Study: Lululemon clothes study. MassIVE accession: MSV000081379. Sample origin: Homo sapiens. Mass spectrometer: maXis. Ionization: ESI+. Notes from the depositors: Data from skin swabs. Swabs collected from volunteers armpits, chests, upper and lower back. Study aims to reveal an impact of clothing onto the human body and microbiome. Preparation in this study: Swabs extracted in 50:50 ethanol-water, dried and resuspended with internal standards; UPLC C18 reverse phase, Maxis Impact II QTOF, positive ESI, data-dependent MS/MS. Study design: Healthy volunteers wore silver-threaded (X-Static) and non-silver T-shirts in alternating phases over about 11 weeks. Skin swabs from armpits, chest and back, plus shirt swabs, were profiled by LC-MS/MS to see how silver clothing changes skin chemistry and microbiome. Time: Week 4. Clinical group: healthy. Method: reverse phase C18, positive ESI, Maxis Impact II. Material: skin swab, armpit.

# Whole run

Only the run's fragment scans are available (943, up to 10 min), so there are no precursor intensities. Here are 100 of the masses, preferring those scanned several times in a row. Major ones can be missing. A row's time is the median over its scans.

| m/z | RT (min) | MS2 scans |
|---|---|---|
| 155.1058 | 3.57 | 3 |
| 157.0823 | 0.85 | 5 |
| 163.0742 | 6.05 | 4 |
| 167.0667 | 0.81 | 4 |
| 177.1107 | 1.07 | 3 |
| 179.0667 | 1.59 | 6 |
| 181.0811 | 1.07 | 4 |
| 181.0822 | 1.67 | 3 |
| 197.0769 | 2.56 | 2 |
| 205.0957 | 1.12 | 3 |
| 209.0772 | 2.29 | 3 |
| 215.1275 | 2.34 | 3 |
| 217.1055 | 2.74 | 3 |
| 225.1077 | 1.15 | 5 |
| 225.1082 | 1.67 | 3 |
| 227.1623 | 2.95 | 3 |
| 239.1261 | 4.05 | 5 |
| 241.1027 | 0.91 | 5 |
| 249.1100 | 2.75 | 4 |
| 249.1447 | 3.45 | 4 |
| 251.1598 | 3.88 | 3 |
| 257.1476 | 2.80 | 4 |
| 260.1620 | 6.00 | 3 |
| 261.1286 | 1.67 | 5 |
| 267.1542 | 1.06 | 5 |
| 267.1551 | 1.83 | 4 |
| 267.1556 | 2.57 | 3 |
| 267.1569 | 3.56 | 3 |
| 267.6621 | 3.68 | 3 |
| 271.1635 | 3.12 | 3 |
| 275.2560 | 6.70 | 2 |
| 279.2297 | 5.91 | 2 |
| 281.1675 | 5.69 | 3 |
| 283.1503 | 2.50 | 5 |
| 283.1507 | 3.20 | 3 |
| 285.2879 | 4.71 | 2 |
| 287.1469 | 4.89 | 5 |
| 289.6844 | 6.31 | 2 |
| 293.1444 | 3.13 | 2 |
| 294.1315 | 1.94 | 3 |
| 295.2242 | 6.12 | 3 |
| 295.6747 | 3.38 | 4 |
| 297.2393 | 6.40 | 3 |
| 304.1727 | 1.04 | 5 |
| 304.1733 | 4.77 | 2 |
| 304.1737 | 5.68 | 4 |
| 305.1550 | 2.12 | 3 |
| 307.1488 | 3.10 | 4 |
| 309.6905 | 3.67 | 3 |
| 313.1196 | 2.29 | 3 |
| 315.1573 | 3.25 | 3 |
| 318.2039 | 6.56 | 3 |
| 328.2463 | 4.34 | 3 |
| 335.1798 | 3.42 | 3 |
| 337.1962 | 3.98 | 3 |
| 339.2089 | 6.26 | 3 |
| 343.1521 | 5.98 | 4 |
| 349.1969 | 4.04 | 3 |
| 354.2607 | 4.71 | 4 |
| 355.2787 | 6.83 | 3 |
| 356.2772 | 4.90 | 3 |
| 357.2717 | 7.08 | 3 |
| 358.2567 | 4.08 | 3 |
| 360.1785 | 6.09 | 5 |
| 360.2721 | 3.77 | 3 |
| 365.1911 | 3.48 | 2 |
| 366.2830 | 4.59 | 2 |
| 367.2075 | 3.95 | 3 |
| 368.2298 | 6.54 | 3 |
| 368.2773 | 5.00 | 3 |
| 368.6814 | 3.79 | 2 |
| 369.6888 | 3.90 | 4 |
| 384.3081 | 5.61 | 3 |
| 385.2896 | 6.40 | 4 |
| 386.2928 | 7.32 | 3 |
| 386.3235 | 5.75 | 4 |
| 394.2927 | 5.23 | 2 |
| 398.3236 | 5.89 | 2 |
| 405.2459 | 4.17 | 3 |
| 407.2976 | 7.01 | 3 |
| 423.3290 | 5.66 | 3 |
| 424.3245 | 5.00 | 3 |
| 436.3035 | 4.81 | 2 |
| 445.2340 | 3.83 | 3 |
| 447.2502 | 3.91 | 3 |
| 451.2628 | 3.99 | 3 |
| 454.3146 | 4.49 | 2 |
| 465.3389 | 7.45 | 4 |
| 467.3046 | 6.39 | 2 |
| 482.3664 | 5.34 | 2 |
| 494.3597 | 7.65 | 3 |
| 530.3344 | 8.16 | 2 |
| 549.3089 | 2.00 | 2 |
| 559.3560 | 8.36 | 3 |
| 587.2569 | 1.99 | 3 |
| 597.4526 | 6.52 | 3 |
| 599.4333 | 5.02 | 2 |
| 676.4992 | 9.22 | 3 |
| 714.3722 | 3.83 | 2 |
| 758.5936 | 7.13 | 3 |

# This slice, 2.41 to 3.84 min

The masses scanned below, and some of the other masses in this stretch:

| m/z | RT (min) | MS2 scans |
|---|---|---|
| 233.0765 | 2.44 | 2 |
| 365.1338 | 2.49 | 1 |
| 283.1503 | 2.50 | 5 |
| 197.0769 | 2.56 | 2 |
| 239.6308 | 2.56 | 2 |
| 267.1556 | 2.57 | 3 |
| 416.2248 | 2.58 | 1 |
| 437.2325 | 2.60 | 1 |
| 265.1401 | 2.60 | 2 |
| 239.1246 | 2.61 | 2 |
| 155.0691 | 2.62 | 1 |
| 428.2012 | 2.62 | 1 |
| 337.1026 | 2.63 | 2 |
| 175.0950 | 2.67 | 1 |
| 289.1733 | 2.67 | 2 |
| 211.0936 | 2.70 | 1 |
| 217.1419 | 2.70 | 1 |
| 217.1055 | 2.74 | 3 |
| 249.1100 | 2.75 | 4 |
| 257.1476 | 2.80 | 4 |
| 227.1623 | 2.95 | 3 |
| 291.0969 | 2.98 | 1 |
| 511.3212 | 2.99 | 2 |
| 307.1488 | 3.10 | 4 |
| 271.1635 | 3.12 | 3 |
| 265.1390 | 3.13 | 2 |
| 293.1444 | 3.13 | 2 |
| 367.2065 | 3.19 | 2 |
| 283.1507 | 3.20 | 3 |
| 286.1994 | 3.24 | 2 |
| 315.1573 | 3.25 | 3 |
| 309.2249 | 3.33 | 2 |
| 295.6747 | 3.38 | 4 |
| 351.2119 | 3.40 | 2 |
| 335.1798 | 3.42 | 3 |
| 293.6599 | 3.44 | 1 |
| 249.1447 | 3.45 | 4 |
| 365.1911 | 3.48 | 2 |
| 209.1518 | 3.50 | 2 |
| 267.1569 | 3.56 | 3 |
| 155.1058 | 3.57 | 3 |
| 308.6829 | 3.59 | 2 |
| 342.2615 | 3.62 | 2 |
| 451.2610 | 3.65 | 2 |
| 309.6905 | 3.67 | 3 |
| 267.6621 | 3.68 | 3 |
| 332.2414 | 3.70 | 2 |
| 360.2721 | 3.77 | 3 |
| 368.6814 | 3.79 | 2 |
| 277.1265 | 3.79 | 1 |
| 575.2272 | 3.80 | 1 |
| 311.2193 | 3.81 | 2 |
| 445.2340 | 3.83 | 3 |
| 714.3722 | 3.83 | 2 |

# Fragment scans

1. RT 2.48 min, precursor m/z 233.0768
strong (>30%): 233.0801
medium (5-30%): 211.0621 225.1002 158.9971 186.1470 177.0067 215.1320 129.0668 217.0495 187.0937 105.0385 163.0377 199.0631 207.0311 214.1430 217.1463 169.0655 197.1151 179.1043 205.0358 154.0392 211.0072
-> Tentative composition C11H14NaO4+. Another ion of the same compound would help confirm this. Some main peaks are unassigned, so the spectrum may be mixed.

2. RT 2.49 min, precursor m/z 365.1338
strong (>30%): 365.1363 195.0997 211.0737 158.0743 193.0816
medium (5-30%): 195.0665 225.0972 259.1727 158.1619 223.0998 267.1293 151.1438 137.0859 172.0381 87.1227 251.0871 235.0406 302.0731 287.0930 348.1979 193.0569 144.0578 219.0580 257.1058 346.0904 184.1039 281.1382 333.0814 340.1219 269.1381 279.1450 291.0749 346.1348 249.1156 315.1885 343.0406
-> Tentative composition C20H22NaO5+. Another ion of the same compound would help confirm this. Some main peaks are unassigned, so the spectrum may be mixed.

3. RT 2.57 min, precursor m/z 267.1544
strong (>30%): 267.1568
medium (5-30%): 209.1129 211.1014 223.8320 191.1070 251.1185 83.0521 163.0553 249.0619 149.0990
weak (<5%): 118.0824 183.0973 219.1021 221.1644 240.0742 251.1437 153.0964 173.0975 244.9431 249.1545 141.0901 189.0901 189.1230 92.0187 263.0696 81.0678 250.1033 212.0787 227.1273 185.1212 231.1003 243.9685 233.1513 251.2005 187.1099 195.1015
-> Tentative composition C13H24NaO4+. A better scan would help confirm this.

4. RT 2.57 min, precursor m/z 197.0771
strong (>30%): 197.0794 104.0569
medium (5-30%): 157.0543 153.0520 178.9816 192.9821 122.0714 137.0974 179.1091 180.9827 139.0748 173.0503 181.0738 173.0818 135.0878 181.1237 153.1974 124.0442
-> Composition C8H14NaO4+; not identified further. A better scan would help confirm this. Some main peaks are unassigned, so the spectrum may be mixed.

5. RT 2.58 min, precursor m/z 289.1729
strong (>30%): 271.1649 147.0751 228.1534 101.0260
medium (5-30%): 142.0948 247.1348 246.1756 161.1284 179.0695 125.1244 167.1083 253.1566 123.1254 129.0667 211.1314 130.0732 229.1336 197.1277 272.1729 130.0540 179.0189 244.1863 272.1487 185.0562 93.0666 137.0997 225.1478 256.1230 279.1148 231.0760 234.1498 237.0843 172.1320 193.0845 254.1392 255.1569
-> Tentative composition C13H25N2O5+. A better scan would help confirm this. (p = 0.76).
Fragment ions: m/z 93.0666 C2H9N2O2+ loss of C11H16O3 | m/z 129.0667 C5H9N2O2+ loss of C8H16O3 | m/z 147.0751 C5H11N2O3+ loss of C8H14O2 | m/z 161.1284 C7H17N2O2+ loss of C6H8O3 | m/z 167.1083 C10H15O2+ loss of C3H10N2O3 | m/z 172.1320 C9H18NO2+ loss of C4H7NO3 | m/z 179.0695 C10H11O3+ | m/z 193.0845 C11H13O3+ | m/z 197.1277 C10H17N2O2+ loss of C3H8O3 | m/z 253.1566 C13H21N2O3+ loss of 2 H2O | m/z 254.1392 C13H20NO4+ loss of H2O + NH3 | m/z 271.1649 C13H23N2O4+ loss of H2O | m/z 272.1487 C13H22NO5+ loss of NH3
Structure candidates for C13H24N2O5 [M+H]+, most likely first: 5-amino-2-(3-hydroxyoctanoylamino)-5-oxopentanoic acid, CCCCCC(O)CC(=O)NC(CCC(N)=O)C(=O)O (in silico), p=0.08 | CCCCC(C)(O)CC(=O)NC(CCC(N)=O)C(=O)O, p=0.05 | not listed, p=0.87

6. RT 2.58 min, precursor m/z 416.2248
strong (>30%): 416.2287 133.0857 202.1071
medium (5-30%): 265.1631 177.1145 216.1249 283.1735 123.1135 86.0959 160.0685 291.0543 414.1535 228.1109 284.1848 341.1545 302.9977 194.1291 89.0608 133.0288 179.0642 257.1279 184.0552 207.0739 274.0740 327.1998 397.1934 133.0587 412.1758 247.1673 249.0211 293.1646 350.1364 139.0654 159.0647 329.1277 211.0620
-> Likely formula C20H33NO8 ([M+H]+, ion C20H34NO8+). A better scan would help confirm this. (p = 0.90).
Fragment ions: m/z 86.0959 C5H12N+ | m/z 89.0608 C4H9O2+ | m/z 133.0288 C8H5O2+ | m/z 133.0857 C6H13O3+ | m/z 159.0647 C7H11O4+ | m/z 202.1071 C9H16NO4+ | m/z 211.0620 C10H11O5+ | m/z 216.1249 C10H18NO4+ | m/z 247.1673 C16H23O2+ loss of C4H11NO6 | m/z 265.1631 C12H25O6+ loss of C8H9NO2 | m/z 283.1735 C12H27O7+ loss of C8H7NO | m/z 284.1848 C15H26NO4+ loss of C5H8O4 | m/z 327.1998 C14H31O8+ loss of C6H3N | m/z 416.2287 C20H34NO8+ precursor
Structure candidates for C20H33NO8 [M+H]+, most likely first: COC(=O)CCC(=O)OCCN1C(C)(C)CC(OC(=O)CCC(=O)O)CC1(C)C (in silico), p=0.14 | not listed, p=0.86

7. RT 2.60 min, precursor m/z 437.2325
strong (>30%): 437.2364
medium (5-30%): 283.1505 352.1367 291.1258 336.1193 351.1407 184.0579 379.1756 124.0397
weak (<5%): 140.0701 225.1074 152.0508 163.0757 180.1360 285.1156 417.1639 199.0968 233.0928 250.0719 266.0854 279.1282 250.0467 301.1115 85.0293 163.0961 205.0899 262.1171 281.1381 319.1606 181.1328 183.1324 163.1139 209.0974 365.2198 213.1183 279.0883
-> Tentative composition C18H38NaO10+. Another ion of the same compound would help confirm this.

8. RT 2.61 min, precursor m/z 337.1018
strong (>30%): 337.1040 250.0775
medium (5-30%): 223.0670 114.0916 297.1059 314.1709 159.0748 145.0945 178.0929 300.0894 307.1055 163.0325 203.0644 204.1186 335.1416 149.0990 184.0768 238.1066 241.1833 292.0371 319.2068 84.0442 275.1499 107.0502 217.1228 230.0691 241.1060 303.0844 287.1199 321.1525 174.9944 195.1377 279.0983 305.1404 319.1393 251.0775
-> Tentative composition C18H18NaO5+. Another ion of the same compound would help confirm this. Some main peaks are unassigned, so the spectrum may be mixed.

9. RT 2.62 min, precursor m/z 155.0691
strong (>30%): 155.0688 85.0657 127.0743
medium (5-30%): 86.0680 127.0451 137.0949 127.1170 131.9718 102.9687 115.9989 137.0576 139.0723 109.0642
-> Composition C8H11O3+; not identified further. A better scan would help confirm this.

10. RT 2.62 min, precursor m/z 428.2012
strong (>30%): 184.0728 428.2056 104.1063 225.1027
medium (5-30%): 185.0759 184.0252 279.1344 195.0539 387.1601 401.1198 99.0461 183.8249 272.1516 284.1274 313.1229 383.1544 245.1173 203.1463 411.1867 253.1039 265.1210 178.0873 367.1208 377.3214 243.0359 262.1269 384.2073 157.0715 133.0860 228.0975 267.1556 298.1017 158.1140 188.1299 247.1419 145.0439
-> Tentatively the lipid LPC 9:1;O2 (C17H34NO9P, [M+H]+). A better scan would help confirm this. (p = 0.68).
Fragment ions: m/z 104.1063 C5H14NO+ | m/z 133.0860 C6H13O3+ | m/z 178.0873 C10H12NO2+ | m/z 184.0252 C7H6NO5+ | m/z 184.0728 C5H15NO4P+ | m/z 188.1299 C9H18NO3+ | m/z 228.0975 C7H19NO5P+ | m/z 262.1269 C11H20NO6+ loss of C6H15O3P | m/z 265.1210 C11H22O5P+ loss of C6H13NO4 | m/z 272.1516 C13H22NO5+ | m/z 279.1344 C12H24O5P+ loss of C5H11NO4 | m/z 284.1274 C10H23NO6P+ loss of C7H12O3 | m/z 298.1017 C10H21NO7P+ loss of C7H14O2 | m/z 313.1229 C15H22O5P+ | m/z 428.2056 C17H35NO9P+ precursor

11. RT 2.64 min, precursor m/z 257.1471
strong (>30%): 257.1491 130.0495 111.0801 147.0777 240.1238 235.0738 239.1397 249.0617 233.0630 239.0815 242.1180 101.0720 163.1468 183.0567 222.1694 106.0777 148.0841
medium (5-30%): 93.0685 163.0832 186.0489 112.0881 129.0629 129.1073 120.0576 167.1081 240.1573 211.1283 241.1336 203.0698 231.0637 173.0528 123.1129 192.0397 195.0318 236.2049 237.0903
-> Composition C12H21N2O4+; not identified further. A better scan would help confirm this.

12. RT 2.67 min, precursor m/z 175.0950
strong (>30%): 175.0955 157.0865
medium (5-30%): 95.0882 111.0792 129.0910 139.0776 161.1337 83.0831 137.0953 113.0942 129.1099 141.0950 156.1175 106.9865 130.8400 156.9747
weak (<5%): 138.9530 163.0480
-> Likely formula C8H14O4 ([M+H]+, ion C8H15O4+).

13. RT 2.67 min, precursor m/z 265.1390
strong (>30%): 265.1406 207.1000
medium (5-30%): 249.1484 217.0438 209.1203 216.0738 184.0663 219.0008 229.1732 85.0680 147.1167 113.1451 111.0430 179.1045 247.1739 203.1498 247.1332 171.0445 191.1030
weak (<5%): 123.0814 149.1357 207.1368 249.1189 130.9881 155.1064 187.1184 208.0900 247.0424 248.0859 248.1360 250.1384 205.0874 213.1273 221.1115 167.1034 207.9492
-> Tentative composition C13H22NaO4+. Another ion of the same compound would help confirm this.

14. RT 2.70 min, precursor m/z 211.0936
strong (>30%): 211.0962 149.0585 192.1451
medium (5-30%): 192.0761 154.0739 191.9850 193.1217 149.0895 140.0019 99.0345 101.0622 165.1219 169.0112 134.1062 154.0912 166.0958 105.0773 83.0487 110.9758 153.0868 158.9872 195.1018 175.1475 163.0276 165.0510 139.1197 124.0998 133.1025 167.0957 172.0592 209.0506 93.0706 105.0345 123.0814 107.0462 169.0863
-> Tentative composition C11H15O4+. A better scan would help confirm this. Some main peaks are unassigned, so the spectrum may be mixed.

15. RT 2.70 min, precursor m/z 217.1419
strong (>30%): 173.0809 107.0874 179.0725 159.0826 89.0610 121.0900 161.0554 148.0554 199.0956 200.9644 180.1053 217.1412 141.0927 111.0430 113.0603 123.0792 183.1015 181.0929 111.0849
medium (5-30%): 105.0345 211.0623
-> By mass alone: 141.0927 C8H13O2+.

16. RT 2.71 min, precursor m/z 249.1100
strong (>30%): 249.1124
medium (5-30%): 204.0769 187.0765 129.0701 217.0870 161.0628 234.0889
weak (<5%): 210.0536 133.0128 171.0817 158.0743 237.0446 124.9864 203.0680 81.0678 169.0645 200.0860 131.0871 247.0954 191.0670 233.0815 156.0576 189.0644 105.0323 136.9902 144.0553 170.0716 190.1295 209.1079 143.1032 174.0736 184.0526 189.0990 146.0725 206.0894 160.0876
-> Tentative composition C14H17O4+. A better scan would help confirm this. (p = 0.88).
Fragment ions: m/z 105.0323 C7H5O+ loss of C7H12O3 | m/z 129.0701 C10H9+ loss of C4H8O4 | m/z 131.0871 C10H11+ loss of C4H6O4 | m/z 169.0645 C12H9O+ | m/z 171.0817 C12H11O+ loss of C2H6O3 | m/z 187.0765 C12H11O2+ loss of C2H6O2 | m/z 203.0680 C12H11O3+ loss of C2H6O | m/z 217.0870 C13H13O3+ loss of CH4O | m/z 233.0815 C13H13O4+ loss of CH4 | m/z 249.1124 C14H17O4+ precursor

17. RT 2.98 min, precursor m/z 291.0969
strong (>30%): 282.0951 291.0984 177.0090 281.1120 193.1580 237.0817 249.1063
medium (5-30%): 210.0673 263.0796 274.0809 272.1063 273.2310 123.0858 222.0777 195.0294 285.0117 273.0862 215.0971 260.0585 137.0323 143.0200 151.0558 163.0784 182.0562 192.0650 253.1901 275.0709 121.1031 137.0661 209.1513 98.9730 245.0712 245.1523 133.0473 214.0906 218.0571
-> Mass differences fit H2O to 273.0862. By mass alone: 121.1031 C9H13+.

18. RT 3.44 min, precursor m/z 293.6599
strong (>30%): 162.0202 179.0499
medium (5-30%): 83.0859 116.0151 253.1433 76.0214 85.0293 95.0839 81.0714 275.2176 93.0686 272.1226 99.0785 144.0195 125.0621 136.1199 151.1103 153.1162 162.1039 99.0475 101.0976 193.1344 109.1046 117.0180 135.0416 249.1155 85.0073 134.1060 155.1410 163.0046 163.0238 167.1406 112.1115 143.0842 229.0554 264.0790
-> By mass alone: 85.0293 C4H5O2+, 83.0859 C6H11+, 81.0714 C6H9+.

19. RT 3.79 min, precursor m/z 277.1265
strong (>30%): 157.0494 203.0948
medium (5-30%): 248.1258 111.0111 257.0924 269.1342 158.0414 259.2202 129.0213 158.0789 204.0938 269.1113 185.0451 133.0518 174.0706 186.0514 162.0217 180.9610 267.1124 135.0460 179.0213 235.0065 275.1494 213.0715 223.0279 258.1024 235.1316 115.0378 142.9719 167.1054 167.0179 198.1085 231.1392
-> Tentatively Triethyl citrate, CCOC(=O)CC(O)(CC(=O)OCC)C(=O)OCC (C12H20O7, [M+H]+). Some main peaks are unassigned, so the spectrum may be mixed.

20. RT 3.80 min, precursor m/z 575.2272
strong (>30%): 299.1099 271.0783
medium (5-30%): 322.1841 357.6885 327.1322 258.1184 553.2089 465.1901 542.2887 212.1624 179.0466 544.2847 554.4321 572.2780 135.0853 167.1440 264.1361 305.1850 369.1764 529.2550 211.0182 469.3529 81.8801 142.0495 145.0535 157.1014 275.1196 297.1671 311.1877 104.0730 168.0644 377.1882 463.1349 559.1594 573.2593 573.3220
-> Appears at about the same time as scan 19, and the two masses fit one molecule, C12H20O7, as [M+H]+ there and [2M+Na]+ here. That would make the ion C24H40NaO14+.

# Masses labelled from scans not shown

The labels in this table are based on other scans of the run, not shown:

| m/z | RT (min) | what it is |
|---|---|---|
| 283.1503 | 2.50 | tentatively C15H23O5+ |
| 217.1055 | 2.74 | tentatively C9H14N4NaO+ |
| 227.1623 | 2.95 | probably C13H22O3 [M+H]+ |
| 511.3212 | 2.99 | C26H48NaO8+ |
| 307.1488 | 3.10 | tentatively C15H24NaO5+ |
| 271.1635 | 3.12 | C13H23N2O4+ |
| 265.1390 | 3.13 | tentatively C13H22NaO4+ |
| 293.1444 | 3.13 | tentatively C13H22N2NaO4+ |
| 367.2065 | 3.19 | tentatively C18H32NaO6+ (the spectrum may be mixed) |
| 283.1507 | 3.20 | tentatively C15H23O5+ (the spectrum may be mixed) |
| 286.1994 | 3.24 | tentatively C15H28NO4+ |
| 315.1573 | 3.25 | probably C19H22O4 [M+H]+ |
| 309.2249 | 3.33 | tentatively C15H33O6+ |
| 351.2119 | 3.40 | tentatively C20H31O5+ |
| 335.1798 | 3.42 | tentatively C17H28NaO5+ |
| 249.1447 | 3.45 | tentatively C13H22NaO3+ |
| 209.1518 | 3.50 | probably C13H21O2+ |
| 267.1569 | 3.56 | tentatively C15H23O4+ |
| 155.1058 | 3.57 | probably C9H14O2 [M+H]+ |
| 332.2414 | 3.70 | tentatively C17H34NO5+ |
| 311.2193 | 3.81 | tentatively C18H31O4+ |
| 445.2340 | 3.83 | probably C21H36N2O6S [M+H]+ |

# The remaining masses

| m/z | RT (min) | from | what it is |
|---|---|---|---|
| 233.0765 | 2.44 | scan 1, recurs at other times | tentatively C11H14NaO4+ (the spectrum may be mixed) (perhaps background, or a peak's tail) |
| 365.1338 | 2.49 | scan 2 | tentatively C20H22NaO5+ (the spectrum may be mixed) |
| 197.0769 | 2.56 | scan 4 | probably C8H14NaO4+ (the spectrum may be mixed) |
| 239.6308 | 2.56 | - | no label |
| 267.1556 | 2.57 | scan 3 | tentatively C13H24NaO4+ |
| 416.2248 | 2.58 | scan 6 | probably C20H33NO8 [M+H]+ |
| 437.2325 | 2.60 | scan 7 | tentatively C18H38NaO10+ |
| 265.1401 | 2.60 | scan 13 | tentatively C13H22NaO4+ |
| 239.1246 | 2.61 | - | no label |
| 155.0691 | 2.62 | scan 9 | probably C8H11O3+ |
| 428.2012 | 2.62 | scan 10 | tentatively LPC 9:1;O2, C17H34NO9P [M+H]+ |
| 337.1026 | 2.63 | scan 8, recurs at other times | tentatively C18H18NaO5+ (the spectrum may be mixed) (perhaps background, or a peak's tail) |
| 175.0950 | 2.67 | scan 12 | probably C8H14O4 [M+H]+ |
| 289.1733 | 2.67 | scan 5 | tentatively C13H25N2O5+ |
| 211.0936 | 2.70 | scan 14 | tentatively C11H15O4+ (the spectrum may be mixed) |
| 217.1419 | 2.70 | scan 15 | no label |
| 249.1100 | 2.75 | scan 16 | tentatively C14H17O4+ |
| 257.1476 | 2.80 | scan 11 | probably C12H21N2O4+ |
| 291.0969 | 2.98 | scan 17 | no label |
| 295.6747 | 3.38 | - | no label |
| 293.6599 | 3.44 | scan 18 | no label |
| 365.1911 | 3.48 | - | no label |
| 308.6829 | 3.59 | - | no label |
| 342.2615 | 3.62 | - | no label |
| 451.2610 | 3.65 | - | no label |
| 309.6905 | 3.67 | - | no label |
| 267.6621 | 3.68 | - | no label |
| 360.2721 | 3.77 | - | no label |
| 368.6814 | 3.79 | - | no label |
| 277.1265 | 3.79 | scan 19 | tentatively Triethyl citrate, C12H20O7 [M+H]+ (the spectrum may be mixed), usually a lab contaminant |
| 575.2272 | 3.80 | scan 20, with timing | probably [2M+Na]+ of the molecule that gives 277.1265 (tentatively Triethyl citrate), usually a lab contaminant |
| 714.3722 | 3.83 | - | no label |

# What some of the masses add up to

- At 3.79 min, 2 masses probably come from one molecule, tentatively Triethyl citrate (C12H20O7), usually a lab contaminant: 277.1265 [M+H]+ and 575.2272 [2M+Na]+.